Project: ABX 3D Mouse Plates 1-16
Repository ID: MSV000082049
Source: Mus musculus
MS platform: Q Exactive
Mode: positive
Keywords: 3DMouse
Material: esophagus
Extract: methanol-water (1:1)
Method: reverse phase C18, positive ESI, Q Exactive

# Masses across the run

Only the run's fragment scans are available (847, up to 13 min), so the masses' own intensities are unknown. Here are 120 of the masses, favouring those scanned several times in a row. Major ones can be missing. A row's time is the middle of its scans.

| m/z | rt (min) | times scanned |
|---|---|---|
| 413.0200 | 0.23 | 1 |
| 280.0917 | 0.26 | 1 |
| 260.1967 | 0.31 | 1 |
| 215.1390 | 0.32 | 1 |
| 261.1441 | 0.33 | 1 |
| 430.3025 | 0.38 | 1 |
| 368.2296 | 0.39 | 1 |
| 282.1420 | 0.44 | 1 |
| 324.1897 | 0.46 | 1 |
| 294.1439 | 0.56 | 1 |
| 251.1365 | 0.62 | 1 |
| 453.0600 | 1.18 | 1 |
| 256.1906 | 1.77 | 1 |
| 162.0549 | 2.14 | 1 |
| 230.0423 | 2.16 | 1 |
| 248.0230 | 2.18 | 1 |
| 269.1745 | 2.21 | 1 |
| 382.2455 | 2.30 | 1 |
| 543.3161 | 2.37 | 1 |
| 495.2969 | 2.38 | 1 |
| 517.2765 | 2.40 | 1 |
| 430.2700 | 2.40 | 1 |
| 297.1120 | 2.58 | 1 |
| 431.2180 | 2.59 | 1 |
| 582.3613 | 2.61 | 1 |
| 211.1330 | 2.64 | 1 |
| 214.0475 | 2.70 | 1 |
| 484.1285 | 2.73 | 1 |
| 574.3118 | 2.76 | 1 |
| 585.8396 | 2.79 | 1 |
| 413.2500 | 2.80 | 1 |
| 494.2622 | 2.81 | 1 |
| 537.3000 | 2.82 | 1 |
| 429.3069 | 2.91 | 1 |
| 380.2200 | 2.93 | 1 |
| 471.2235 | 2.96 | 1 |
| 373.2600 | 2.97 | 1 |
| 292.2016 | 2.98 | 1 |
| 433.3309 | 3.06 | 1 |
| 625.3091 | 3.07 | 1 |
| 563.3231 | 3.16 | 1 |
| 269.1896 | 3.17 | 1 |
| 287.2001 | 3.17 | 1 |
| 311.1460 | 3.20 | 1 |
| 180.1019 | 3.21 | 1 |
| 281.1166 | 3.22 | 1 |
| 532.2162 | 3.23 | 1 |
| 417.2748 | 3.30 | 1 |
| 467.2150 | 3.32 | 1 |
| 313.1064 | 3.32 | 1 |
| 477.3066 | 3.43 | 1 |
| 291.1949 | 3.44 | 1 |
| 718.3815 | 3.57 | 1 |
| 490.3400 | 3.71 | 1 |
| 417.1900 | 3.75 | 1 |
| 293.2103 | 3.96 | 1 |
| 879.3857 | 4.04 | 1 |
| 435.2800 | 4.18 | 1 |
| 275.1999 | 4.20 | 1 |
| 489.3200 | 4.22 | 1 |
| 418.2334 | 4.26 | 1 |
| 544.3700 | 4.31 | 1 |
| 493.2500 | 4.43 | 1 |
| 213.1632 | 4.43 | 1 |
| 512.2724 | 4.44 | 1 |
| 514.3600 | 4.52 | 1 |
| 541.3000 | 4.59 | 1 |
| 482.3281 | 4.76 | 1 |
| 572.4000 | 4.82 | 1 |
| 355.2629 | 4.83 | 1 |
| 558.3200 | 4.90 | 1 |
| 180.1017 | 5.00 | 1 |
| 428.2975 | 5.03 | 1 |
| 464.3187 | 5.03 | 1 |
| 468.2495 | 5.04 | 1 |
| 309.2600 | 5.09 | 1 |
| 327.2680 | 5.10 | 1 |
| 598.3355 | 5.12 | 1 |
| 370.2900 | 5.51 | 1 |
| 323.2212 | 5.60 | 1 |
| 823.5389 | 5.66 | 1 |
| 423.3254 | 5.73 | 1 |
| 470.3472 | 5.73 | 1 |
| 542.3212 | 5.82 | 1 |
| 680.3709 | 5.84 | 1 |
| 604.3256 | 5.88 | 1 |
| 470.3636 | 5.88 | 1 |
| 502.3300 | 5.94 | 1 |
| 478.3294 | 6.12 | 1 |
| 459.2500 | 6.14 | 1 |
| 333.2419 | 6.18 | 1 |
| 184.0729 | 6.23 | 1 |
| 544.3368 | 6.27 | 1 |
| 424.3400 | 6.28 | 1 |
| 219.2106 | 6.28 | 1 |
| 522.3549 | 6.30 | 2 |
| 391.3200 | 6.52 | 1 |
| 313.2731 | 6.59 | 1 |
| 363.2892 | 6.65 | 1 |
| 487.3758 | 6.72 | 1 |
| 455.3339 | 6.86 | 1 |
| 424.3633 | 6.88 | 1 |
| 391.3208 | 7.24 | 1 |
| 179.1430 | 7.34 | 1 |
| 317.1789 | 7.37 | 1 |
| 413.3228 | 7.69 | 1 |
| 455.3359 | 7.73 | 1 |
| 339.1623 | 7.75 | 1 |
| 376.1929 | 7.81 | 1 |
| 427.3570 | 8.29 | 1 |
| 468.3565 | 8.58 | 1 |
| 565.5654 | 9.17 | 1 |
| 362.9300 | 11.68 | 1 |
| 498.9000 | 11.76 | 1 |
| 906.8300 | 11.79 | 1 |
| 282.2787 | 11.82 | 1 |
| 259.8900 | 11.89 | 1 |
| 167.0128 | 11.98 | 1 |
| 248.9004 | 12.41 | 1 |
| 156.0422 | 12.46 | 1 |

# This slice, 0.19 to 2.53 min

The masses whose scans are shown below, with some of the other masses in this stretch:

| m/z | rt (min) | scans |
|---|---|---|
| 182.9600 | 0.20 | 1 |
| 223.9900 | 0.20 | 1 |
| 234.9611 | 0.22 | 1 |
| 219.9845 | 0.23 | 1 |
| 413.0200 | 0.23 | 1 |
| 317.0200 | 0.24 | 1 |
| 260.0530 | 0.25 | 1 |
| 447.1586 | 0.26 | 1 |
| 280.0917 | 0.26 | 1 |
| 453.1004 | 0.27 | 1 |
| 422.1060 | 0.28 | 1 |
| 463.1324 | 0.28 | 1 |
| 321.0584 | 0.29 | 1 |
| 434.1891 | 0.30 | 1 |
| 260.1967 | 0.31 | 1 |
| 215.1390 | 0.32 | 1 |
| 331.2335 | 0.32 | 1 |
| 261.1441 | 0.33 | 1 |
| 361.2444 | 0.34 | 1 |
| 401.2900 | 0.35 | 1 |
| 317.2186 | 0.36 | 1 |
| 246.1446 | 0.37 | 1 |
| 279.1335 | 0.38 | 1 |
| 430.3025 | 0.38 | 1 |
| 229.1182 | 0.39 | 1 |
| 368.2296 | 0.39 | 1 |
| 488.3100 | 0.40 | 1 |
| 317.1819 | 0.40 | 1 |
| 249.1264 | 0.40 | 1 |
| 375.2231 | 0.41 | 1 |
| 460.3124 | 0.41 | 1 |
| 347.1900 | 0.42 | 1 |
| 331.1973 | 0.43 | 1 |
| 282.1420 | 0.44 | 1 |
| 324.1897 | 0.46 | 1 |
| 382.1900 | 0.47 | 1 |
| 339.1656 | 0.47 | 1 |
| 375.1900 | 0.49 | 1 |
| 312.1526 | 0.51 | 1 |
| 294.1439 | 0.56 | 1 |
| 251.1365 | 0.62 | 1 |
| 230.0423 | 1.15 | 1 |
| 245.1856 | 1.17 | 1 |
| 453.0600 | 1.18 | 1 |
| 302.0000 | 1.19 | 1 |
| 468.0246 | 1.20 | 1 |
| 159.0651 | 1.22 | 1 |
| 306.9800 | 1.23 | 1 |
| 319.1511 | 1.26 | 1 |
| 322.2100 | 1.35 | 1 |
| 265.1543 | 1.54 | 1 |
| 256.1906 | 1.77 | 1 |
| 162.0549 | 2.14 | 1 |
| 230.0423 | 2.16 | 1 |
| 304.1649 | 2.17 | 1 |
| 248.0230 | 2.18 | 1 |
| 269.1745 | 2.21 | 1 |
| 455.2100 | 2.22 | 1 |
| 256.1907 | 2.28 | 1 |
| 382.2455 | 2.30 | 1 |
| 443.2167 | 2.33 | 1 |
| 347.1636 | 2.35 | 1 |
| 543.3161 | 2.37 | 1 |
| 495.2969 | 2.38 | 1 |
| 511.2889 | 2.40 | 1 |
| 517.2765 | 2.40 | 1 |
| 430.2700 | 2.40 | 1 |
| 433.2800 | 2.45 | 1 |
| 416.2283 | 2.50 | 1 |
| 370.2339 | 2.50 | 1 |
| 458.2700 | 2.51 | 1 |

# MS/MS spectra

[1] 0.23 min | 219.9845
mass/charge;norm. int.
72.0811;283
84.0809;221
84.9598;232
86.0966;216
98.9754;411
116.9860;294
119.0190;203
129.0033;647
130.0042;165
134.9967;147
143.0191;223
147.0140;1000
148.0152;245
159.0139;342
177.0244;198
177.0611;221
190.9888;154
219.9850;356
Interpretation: Not annotated.

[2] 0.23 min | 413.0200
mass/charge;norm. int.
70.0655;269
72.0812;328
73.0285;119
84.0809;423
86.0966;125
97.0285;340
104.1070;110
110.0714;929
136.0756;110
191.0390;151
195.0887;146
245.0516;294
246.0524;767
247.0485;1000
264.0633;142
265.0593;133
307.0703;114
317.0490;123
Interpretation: By mass alone: 136.0756 C8H10NO+, 110.0714 C5H8N3+, 104.1070 C5H14NO+, 97.0285 C5H5O2+, 86.0966 C5H12N+, 84.0809 C5H10N+, 73.0285 C3H5O2+, 72.0812 C4H10N+, 70.0655 C4H8N+. Often a marker: 110.0714 (histidine immonium), 84.0809 (lysine or pipecolate immonium), 70.0655 (proline immonium); isomers are possible.

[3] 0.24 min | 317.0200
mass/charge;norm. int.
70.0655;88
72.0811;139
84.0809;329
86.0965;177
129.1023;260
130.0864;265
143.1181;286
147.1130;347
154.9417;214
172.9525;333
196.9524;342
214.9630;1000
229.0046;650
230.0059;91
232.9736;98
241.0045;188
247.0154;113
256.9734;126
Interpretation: Reads as metal adduct ion. This scan alone may not settle the call. Estimated probability 0.78.

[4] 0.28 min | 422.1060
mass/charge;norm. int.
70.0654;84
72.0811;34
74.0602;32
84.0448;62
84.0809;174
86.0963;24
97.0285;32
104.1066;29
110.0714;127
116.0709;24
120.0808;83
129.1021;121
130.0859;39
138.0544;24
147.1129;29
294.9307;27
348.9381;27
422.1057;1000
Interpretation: By mass alone: 147.1129 C6H15N2O2+, 129.1021 C6H13N2O+, 120.0808 C8H10N+, 116.0709 C5H10NO2+, 110.0714 C5H8N3+, 104.1066 C5H14NO+, 97.0285 C5H5O2+, 86.0963 C5H12N+, 84.0809 C5H10N+, 84.0448 C4H6NO+, 74.0602 C3H8NO+, 72.0811 C4H10N+, 70.0654 C4H8N+. Often a marker: 120.0808 (phenylalanine immonium), 110.0714 (histidine immonium), 104.1066 (choline); isomers are possible.

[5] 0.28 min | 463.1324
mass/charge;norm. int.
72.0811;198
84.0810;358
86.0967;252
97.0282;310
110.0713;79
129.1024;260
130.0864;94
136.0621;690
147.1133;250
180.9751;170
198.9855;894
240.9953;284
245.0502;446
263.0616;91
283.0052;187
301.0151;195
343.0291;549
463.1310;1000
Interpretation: By mass alone: 147.1133 C6H15N2O2+, 136.0621 C5H6N5+, 130.0864 C6H12NO2+, 129.1024 C6H13N2O+, 110.0713 C5H8N3+, 97.0282 C5H5O2+, 86.0967 C5H12N+, 84.0810 C5H10N+, 72.0811 C4H10N+. Often a marker: 136.0621 (protonated adenine), 86.0967 (leucine or isoleucine immonium), 84.0810 (lysine or pipecolate immonium); isomers are possible.

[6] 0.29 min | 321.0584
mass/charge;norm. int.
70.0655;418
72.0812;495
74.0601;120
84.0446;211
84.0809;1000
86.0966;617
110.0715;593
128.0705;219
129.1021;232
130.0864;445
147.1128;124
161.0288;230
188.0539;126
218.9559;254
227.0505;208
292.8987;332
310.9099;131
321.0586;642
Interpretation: Reads as inorganic or metal-containing ion. This scan alone may not settle the call. Estimated probability 0.67.

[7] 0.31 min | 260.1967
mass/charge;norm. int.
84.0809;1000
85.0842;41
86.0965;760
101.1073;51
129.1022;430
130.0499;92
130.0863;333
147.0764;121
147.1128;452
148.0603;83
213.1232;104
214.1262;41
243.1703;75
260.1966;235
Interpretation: Likely formula C12H25N3O3 ([M+H]+, ion C12H26N3O3+). Estimated probability 0.97. Likely class: Carboxylic acids and derivatives.
Annotated peaks:
84.0809: C5H10N+
86.0965: C5H12N+
101.1073: C5H13N2+
129.1022: C6H13N2O+
130.0499: C5H8NO3+
130.0863: C6H12NO2+
147.0764: C5H11N2O3+
147.1128: C6H15N2O2+
243.1703: C12H23N2O3+
260.1966: C12H26N3O3+ precursor
Candidates for C12H25N3O3 [M+H]+, with the chance of each:
isoleucyl-lysine, CCC(C)C(N)C(=O)NC(CCCCN)C(=O)O, p=0.20
leucyllysine, CC(C)CC(N)C(=O)NC(CCCCN)C(=O)O, p=0.12
none of these, p=0.68

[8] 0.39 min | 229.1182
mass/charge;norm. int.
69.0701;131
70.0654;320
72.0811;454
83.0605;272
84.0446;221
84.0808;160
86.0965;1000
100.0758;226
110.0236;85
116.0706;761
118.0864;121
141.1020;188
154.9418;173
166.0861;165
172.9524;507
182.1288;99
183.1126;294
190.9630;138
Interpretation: Likely formula C10H16N2O4 ([M+H]+, ion C10H17N2O4+). Estimated probability 0.83. Likely class: Carboxylic acids and derivatives.
Annotated peaks:
69.0701: C5H9+
70.0654: C4H8N+
72.0811: C4H10N+
83.0605: C4H7N2+
84.0446: C4H6NO+
84.0808: C5H10N+
86.0965: C5H12N+
100.0758: C5H10NO+
110.0236: C5H4NO2+
116.0706: C5H10NO2+
118.0864: C5H12NO2+
141.1020: C7H13N2O+
166.0861: C9H12NO2+
183.1126: C9H15N2O2+
Candidates for C10H16N2O4 [M+H]+, with the chance of each:
Pyroglutamylvaline, CC(C)C(NC(=O)C1CCC(=O)N1)C(=O)O, p=0.11
Hydroxyprolyl-Proline, O=C(O)C1CCCN1C(=O)C1CC(O)CN1, p=0.03
CC(C)C(N)C(=O)N1C(=O)CCC1C(=O)O, p=0.03
none of these, p=0.83

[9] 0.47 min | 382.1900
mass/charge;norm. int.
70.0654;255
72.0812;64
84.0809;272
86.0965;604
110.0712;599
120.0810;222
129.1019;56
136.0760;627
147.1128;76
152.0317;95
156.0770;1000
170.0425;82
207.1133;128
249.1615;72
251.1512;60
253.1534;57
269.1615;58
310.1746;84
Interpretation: By mass alone: 156.0770 C6H10N3O2+, 147.1128 C6H15N2O2+, 136.0760 C8H10NO+, 120.0810 C8H10N+, 110.0712 C5H8N3+, 86.0965 C5H12N+, 84.0809 C5H10N+, 72.0812 C4H10N+, 70.0654 C4H8N+. Often a marker: 136.0760 (tyrosine immonium), 120.0810 (phenylalanine immonium), 110.0712 (histidine immonium); isomers are possible. Formula candidates: C17H28N5O3S+, score 0.09.

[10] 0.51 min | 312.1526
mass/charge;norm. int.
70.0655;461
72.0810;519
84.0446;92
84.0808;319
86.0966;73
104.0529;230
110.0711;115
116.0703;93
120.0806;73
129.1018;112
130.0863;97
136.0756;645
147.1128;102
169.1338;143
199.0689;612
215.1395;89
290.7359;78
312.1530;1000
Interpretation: Likely formula C12H23N3O5 ([M+Na]+, ion C12H23N3NaO5+). Estimated probability 0.89. Likely class: Polypeptides. Another ion of the same compound would help confirm this.
Annotated peaks:
70.0655: C4H8N+
72.0810: C4H10N+
84.0446: C4H6NO+
84.0808: C5H10N+
86.0966: C5H12N+
110.0711: C5H8N3+
116.0703: C5H10NO2+
120.0806: C8H10N+
129.1018: C6H13N2O+
130.0863: C6H12NO2+
136.0756: C8H10NO+
147.1128: C6H15N2O2+
169.1338: C9H17N2O+
199.0689: C6H12N2NaO4+
215.1395: C10H19N2O3+
312.1530: C12H23N3NaO5+ precursor

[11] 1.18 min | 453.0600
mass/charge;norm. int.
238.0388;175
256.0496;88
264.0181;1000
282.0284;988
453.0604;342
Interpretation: Formula candidates: C18H17N2O10S+, score 0.25.

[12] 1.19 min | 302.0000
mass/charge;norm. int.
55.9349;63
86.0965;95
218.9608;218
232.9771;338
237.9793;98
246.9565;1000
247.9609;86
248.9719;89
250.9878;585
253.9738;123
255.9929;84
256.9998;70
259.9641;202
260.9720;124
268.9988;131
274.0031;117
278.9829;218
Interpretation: Reads as inorganic or metal-containing ion. Estimated probability 0.80.

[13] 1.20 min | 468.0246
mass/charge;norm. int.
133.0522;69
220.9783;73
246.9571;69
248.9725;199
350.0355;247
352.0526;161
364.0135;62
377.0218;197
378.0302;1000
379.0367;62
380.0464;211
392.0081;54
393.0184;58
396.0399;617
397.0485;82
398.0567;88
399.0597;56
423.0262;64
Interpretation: No annotation.

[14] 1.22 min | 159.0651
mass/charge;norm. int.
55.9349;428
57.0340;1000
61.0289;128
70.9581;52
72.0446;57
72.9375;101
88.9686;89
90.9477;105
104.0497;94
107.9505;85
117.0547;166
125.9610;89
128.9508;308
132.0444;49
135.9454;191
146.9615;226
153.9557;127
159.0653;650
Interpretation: Ion formula probably C7H11O4+.

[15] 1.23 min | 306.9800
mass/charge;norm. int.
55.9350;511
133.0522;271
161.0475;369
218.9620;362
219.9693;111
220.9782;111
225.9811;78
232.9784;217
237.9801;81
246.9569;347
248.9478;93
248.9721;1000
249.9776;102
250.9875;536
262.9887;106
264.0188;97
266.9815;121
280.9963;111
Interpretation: Likely iron adduct ion: FeC14H7N2O3+. Estimated probability 0.79.

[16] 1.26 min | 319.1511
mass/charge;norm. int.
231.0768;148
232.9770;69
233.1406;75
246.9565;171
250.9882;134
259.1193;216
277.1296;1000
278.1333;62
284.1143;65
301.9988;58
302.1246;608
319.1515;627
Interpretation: Ion formula probably C14H19N6O3+. Estimated probability 0.77.
Annotated peaks:
231.0768: C12H11N2O3+
233.1406: C12H17N4O+
259.1193: C13H15N4O2+
277.1296: C13H17N4O3+
284.1143: C14H14N5O2+
302.1246: C14H16N5O3+
319.1515: C14H19N6O3+ precursor

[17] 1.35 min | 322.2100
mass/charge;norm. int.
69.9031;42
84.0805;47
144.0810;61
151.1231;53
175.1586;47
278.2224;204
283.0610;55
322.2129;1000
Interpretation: By mass alone: 151.1231 C9H15N2+, 84.0805 C5H10N+. Often a marker: 84.0805 (lysine or pipecolate immonium); isomers are possible.

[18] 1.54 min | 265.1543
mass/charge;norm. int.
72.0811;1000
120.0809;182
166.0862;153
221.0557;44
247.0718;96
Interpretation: [M+H]+ of C14H20N2O3; probably Valylphenylalanine, CC(C)C(N)C(=O)NC(Cc1ccccc1)C(=O)O or a near isomer. Estimated probability 0.76. Likely class: Carboxylic acids and derivatives.
Annotated peaks:
72.0811: C4H10N+
120.0809: C8H10N+
166.0862: C9H12NO2+

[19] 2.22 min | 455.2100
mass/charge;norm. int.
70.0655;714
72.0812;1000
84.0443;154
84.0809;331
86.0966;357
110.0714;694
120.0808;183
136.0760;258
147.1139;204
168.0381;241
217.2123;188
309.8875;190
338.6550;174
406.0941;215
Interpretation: By mass alone: 136.0760 C8H10NO+, 120.0808 C8H10N+, 110.0714 C5H8N3+, 86.0966 C5H12N+, 84.0809 C5H10N+, 84.0443 C4H6NO+, 72.0812 C4H10N+, 70.0655 C4H8N+. Often a marker: 136.0760 (tyrosine immonium), 120.0808 (phenylalanine immonium), 110.0714 (histidine immonium); isomers are possible.

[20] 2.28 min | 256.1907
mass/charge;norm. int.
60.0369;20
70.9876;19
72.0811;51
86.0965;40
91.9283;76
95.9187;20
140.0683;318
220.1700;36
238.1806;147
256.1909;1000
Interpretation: Ion formula probably C14H26NO3+.

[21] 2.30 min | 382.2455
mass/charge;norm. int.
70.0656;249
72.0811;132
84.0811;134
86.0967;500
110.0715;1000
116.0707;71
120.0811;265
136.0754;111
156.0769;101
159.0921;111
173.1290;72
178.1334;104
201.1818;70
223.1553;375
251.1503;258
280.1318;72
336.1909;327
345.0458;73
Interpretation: Tentatively CCC(C)C(NC(=O)C(Cc1cnc[nH]1)NC(=O)C(N)CC(C)C)C(=O)O or a related isomer (C18H31N5O4, [M+H]+). Estimated probability 0.52. Likely class: Polypeptides.
Annotated peaks:
70.0656: C4H8N+
72.0811: C4H10N+
84.0811: C5H10N+
86.0967: C5H12N+
110.0715: C5H8N3+
116.0707: C5H10NO2+
120.0811: C8H10N+
136.0754: C8H10NO+
156.0769: C6H10N3O2+
159.0921: C10H11N2+
173.1290: C8H17N2O2+
178.1334: C10H16N3+
223.1553: C11H19N4O+
251.1503: C12H19N4O2+
336.1909: C17H26N3O4+

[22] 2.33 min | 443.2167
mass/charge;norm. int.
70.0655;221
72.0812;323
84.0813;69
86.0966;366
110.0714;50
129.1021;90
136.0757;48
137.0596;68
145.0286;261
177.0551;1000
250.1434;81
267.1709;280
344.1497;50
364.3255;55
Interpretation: Ion formula probably C24H31N2O6+. This scan alone may not settle the call. Estimated probability 0.81.
Annotated peaks:
70.0655: C4H8N+
72.0812: C4H10N+
84.0813: C5H10N+
86.0966: C5H12N+
129.1021: C6H13N2O+
136.0757: C8H10NO+
137.0596: C8H9O2+
145.0286: C9H5O2+
177.0551: C10H9O3+
250.1434: C14H20NO3+
267.1709: C14H23N2O3+
344.1497: C19H22NO5+

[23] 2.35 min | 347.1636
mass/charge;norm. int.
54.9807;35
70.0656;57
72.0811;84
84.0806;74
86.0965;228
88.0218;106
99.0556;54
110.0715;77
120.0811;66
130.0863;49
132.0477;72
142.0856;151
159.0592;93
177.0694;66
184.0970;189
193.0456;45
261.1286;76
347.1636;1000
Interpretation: By mass alone: 130.0863 C6H12NO2+, 120.0811 C8H10N+, 110.0715 C5H8N3+, 99.0556 C4H7N2O+, 86.0965 C5H12N+, 84.0806 C5H10N+, 72.0811 C4H10N+, 70.0656 C4H8N+. Often a marker: 120.0811 (phenylalanine immonium), 110.0715 (histidine immonium), 86.0965 (leucine or isoleucine immonium); isomers are possible.

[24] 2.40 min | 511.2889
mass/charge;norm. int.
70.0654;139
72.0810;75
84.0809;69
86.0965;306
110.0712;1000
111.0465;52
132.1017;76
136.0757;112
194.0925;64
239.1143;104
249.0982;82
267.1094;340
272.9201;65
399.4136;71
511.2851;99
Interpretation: By mass alone: 136.0757 C8H10NO+, 110.0712 C5H8N3+, 86.0965 C5H12N+, 84.0809 C5H10N+, 72.0810 C4H10N+, 70.0654 C4H8N+. Often a marker: 110.0712 (histidine immonium), 86.0965 (leucine or isoleucine immonium); isomers are possible.

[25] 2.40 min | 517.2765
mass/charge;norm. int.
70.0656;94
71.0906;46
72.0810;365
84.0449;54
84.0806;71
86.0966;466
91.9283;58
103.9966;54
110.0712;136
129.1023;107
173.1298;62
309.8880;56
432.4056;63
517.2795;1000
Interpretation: Ion formula probably C28H38N4NaO4+. Another ion of the same compound would help confirm this. Estimated probability 0.64.
Annotated peaks:
70.0656: C4H8N+
72.0810: C4H10N+
84.0449: C4H6NO+
84.0806: C5H10N+
86.0966: C5H12N+
110.0712: C5H8N3+
129.1023: C6H13N2O+
517.2795: C28H38N4NaO4+ precursor

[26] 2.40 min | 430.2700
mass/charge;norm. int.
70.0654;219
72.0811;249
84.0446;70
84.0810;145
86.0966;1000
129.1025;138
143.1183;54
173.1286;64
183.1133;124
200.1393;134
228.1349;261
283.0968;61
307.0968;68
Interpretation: Formula candidates: C24H36N3O4+, score 0.58. The first would be C24H35N3O4 as [M+H]+. If C24H36N3O4+: peaks explained: 228.1349 C10H18N3O3+, 200.1393 C9H18N3O2+, 183.1133 C9H15N2O2+, 173.1286 C8H17N2O2+, 143.1183 C7H15N2O+, 129.1025 C6H13N2O+, 86.0966 C5H12N+, 84.0810 C5H10N+, 84.0446 C4H6NO+, 72.0811 C4H10N+, 70.0654 C4H8N+.

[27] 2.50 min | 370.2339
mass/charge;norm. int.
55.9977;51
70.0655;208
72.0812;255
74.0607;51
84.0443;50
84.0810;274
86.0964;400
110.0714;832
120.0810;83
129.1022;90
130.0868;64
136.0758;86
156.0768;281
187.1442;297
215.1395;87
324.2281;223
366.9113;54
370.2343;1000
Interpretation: Neutral losses: CH2O2 to 324.2281. Formula candidates: C18H32N3O5+, score 0.87. The first would be C18H31N3O5 as [M+H]+. If C18H32N3O5+: fragments: 324.2281 C17H30N3O3+, 215.1395 C10H19N2O3+, 187.1442 C9H19N2O2+, 156.0768 C6H10N3O2+, 136.0758 C8H10NO+, 130.0868 C6H12NO2+, 129.1022 C6H13N2O+, 120.0810 C8H10N+, 110.0714 C5H8N3+, 86.0964 C5H12N+, 84.0810 C5H10N+, 84.0443 C4H6NO+, 74.0607 C3H8NO+, 72.0812 C4H10N+, 70.0655 C4H8N+.

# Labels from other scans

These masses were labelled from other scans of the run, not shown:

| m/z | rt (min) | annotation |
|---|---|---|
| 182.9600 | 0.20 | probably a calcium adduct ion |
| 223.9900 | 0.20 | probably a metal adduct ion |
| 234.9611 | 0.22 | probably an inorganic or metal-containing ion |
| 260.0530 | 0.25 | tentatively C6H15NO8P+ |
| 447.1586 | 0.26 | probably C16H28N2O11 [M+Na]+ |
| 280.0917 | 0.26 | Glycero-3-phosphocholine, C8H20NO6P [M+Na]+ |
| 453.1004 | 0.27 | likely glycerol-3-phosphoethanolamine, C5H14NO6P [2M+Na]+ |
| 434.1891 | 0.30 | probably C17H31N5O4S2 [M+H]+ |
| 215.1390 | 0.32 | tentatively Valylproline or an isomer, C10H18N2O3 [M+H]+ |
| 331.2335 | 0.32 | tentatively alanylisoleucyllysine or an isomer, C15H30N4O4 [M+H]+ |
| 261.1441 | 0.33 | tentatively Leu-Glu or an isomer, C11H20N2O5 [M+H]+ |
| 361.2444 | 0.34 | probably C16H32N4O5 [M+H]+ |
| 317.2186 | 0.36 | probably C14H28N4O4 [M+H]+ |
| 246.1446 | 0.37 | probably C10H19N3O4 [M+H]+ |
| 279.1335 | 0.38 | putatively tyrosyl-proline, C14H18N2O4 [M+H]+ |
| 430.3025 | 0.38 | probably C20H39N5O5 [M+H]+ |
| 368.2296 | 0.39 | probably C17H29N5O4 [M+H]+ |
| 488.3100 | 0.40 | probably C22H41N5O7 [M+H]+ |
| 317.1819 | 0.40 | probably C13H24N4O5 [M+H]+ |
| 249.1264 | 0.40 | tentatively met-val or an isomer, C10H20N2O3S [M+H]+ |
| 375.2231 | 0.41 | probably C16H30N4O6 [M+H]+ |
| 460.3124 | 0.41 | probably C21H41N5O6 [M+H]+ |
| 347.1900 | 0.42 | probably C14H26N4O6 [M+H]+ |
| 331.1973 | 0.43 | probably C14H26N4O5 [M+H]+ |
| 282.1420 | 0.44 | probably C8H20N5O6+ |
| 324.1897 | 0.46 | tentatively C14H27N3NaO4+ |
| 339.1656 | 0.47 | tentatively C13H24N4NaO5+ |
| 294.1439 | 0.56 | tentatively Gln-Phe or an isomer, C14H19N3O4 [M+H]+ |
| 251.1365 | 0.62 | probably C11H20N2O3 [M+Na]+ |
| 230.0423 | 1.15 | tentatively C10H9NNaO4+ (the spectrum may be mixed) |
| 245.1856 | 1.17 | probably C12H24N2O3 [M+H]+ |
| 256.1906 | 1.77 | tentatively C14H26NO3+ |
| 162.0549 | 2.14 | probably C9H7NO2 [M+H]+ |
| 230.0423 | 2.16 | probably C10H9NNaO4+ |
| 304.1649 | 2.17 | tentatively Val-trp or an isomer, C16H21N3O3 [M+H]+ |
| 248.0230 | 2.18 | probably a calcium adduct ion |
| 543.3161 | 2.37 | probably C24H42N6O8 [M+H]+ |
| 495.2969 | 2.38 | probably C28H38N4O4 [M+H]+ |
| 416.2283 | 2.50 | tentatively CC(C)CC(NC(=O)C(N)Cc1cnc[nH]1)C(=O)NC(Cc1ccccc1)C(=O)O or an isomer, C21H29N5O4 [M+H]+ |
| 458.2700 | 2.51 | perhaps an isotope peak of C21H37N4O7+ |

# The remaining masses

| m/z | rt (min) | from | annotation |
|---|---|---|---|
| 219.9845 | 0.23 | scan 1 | no label |
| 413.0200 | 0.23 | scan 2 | no label |
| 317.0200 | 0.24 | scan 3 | probably a metal adduct ion |
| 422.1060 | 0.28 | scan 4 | no label |
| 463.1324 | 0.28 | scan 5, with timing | probably [M+K]+ of the molecule that gives 447.1586 (C16H28N2O11) |
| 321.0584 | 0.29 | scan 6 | probably an inorganic or metal-containing ion |
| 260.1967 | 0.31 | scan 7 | probably C12H25N3O3 [M+H]+ |
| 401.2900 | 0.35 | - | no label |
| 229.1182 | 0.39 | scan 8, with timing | probably [M+H-NH3]+ of the molecule that gives 246.1446 (C10H19N3O4) |
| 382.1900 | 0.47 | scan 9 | no label |
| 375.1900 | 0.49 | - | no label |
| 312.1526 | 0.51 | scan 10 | probably C12H23N3O5 [M+Na]+ |
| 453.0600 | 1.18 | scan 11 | no label |
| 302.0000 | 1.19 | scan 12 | probably an inorganic or metal-containing ion |
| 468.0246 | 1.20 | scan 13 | no label |
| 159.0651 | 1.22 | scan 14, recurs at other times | tentatively C7H11O4+ (perhaps background, or a peak's tail) |
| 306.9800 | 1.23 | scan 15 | probably an iron adduct ion |
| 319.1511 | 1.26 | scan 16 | tentatively C14H19N6O3+ |
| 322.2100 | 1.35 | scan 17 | no label |
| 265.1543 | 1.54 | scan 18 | likely Valylphenylalanine or an isomer, C14H20N2O3 [M+H]+ |
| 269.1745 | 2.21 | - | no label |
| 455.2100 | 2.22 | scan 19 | no label |
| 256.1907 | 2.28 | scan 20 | tentatively C14H26NO3+ |
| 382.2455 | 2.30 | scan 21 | tentatively CCC(C)C(NC(=O)C(Cc1cnc[nH]1)NC(=O)C(N)CC(C)C)C(=O)O or an isomer, C18H31N5O4 [M+H]+ |
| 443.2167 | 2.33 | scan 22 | tentatively C24H31N2O6+ |
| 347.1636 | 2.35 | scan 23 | no label |
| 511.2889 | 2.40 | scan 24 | no label |
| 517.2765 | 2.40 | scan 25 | tentatively C28H38N4NaO4+ |
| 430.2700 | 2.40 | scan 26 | no label |
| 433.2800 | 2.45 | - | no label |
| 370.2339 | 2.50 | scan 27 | no label |

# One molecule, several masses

- At 0.26 min, 2 masses probably come from one molecule, C16H28N2O11: 447.1586 [M+Na]+ and 463.1324 [M+K]+.
- At 0.37 min, 2 masses probably come from one molecule, C10H19N3O4: 246.1446 [M+H]+ and 229.1182 [M+H-NH3]+.